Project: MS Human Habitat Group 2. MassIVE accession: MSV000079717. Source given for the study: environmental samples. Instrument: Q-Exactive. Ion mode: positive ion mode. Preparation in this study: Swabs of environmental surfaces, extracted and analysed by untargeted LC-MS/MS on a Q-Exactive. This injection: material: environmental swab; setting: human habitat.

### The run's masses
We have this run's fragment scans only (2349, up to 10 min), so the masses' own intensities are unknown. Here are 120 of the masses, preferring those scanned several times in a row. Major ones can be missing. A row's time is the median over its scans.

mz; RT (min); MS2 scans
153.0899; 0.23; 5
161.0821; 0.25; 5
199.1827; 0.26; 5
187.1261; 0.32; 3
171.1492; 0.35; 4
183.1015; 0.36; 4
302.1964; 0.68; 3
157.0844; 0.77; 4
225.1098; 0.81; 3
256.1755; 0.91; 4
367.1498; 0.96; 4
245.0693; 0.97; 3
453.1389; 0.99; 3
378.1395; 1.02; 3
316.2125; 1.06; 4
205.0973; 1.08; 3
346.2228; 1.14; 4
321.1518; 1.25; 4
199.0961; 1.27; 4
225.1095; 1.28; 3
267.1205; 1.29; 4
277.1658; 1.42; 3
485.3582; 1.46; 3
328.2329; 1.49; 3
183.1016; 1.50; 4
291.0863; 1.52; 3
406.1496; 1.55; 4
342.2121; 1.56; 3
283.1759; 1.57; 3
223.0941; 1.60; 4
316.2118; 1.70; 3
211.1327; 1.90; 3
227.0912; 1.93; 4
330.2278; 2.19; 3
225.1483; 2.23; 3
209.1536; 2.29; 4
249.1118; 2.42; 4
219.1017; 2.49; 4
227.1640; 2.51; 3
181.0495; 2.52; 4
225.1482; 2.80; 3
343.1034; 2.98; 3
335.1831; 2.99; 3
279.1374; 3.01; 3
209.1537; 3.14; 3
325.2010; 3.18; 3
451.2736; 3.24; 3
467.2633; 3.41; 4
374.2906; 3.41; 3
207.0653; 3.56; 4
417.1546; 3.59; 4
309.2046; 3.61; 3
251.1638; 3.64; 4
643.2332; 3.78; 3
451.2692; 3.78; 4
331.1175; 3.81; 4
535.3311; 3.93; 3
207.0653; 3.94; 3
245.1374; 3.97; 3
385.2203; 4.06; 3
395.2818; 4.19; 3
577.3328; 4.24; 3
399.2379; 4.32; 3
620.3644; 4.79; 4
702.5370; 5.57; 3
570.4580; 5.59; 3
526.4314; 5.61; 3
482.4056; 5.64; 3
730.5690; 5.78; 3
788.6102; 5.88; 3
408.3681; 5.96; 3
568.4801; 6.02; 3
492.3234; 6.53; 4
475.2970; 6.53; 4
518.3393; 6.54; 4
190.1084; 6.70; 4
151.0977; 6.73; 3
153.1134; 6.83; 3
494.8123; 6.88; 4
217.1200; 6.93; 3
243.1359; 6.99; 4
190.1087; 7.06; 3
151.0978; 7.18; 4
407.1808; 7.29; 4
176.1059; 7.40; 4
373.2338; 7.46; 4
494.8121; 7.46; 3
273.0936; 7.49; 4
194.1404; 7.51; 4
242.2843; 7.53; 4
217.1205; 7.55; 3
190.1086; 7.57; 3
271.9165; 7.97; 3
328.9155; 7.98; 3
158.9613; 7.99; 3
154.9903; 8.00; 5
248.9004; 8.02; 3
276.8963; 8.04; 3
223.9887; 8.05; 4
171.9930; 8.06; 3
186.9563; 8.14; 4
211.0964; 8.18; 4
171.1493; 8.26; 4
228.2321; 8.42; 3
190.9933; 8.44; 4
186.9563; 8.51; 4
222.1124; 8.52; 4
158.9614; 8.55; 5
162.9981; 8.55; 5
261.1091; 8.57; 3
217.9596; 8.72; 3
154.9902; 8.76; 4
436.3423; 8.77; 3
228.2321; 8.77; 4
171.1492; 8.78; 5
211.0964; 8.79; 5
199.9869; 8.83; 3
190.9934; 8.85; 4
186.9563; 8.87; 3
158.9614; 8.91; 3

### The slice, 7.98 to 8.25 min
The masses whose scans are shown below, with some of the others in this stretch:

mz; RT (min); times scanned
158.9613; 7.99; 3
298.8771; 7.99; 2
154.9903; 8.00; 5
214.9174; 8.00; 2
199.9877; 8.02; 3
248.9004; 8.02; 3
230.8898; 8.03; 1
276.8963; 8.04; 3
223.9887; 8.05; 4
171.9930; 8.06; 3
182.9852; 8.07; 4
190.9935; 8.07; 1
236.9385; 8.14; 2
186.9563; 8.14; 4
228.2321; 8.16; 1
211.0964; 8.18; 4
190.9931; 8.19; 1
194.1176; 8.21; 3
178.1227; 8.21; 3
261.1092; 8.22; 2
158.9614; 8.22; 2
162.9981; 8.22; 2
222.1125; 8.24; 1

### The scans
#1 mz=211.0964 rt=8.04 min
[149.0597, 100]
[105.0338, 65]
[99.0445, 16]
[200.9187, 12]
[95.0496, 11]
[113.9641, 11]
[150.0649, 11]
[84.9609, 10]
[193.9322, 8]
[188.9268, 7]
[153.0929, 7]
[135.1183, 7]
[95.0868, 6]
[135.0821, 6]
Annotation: Tentatively 2-(2-Hydroxyethoxy)ethyl benzoate, O=C(OCCOCCO)c1ccccc1 (C11H14O4, [M+H]+). Confidence 0.58. Likely class: Benzene and substituted derivatives.
Structure candidates for C11H14O4 [M+H]+, most likely first:
- 0.58 2-(2-Hydroxyethoxy)ethyl benzoate, O=C(OCCOCCO)c1ccccc1
- 0.42 none of these
Peak assignments:
- 95.0496: C6H7O+ (C5H8O3 lost)
- 99.0445: C5H7O2+ (C6H8O2 lost)
- 105.0338: C7H5O+ (C4H10O3 lost)
- 149.0597: C9H9O2+ (C2H6O2 lost)

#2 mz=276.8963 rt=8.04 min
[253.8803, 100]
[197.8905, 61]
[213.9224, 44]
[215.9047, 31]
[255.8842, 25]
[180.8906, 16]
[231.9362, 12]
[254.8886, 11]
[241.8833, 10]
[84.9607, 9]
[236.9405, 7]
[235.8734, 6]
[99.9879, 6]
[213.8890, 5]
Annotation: Reads as inorganic or metal-containing ion. Confidence 0.80.

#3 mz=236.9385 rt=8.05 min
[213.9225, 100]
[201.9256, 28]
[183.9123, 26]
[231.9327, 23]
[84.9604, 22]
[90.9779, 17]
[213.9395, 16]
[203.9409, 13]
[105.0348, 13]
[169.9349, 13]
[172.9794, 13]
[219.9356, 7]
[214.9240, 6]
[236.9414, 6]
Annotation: Reads as inorganic or metal-containing ion. Confidence 0.80.

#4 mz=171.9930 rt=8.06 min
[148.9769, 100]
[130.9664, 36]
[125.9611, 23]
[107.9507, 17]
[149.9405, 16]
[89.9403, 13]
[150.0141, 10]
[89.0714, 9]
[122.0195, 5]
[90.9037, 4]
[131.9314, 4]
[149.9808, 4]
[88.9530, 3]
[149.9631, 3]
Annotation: Reads as inorganic or metal-containing ion. Confidence 0.80.

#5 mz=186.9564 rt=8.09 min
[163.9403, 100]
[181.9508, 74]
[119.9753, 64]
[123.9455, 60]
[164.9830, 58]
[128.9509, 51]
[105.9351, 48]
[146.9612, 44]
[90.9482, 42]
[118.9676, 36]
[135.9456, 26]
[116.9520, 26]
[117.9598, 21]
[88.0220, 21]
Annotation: Reads as inorganic or metal-containing ion. Confidence 0.80.

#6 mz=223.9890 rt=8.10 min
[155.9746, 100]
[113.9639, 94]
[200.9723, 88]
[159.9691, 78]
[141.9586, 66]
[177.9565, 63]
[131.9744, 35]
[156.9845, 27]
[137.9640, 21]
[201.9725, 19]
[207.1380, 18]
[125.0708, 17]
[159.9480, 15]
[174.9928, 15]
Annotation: Reads as inorganic or metal-containing ion. Confidence 0.80.

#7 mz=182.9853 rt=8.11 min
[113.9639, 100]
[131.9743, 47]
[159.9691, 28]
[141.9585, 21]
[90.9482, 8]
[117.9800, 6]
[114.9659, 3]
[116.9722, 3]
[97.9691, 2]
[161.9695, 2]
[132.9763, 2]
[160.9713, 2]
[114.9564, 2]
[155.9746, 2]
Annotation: Reads as inorganic or metal-containing ion. Confidence 0.80.

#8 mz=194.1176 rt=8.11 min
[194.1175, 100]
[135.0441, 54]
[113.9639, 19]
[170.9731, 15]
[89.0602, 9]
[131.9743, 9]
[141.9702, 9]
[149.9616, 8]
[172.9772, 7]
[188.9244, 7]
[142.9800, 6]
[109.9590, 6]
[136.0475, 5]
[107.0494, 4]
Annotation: Tentative composition C11H16NO2+.

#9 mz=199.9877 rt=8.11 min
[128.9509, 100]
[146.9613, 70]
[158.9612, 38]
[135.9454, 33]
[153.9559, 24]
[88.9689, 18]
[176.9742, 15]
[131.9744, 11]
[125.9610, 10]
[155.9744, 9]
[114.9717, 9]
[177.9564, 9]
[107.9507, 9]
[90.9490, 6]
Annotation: Reads as inorganic or metal-containing ion. Confidence 0.80.

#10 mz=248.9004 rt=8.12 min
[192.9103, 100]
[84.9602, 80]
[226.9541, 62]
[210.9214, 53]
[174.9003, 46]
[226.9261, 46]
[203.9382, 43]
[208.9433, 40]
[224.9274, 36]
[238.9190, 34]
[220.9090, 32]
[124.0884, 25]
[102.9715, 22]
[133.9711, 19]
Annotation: Reads as inorganic or metal-containing ion. Confidence 0.80.

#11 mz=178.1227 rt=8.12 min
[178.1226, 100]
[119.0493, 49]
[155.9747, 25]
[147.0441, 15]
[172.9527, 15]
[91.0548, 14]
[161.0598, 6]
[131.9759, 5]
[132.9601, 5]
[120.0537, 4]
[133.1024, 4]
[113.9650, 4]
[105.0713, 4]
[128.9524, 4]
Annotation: Tentative composition C11H16NO+.

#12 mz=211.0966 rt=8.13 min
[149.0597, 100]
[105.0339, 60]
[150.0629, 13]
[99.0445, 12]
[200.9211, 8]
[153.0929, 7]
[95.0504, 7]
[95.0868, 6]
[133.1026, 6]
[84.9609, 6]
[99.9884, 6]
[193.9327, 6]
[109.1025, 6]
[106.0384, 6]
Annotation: Tentatively 2-(2-Hydroxyethoxy)ethyl benzoate, O=C(OCCOCCO)c1ccccc1 (C11H14O4, [M+H]+). Confidence 0.58.
Structure candidates for C11H14O4 [M+H]+, most likely first:
- 0.58 2-(2-Hydroxyethoxy)ethyl benzoate, O=C(OCCOCCO)c1ccccc1
- 0.42 none of these
Peak assignments:
- 99.0445: C5H7O2+ (C6H8O2 lost)
- 105.0339: C7H5O+ (C4H10O3 lost)
- 149.0597: C9H9O2+ (C2H6O2 lost)

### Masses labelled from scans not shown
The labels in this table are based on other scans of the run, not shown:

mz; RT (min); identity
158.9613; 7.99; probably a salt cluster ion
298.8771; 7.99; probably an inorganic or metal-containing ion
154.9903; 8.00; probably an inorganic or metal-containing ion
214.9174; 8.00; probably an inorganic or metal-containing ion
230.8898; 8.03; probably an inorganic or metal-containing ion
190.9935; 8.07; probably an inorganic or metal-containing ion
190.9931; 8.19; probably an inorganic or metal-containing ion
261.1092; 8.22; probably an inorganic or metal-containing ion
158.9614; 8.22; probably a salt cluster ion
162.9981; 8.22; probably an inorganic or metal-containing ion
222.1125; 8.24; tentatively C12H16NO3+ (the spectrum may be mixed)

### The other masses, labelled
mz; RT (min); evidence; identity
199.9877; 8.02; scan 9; probably an inorganic or metal-containing ion
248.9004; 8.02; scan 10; probably an inorganic or metal-containing ion
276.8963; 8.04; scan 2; probably an inorganic or metal-containing ion
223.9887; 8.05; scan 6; probably an inorganic or metal-containing ion
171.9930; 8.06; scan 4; probably an inorganic or metal-containing ion
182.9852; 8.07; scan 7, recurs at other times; probably an inorganic or metal-containing ion (perhaps background, or a peak's tail)
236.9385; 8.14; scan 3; probably an inorganic or metal-containing ion
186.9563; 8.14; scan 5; probably an inorganic or metal-containing ion
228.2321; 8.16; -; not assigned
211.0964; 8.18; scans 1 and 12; tentatively 2-(2-Hydroxyethoxy)ethyl benzoate, C11H14O4 [M+H]+, usually a lab contaminant
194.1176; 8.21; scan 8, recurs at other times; tentatively C11H16NO2+ (perhaps background, or a peak's tail)
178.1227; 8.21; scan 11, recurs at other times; tentatively C11H16NO+ (perhaps background, or a peak's tail)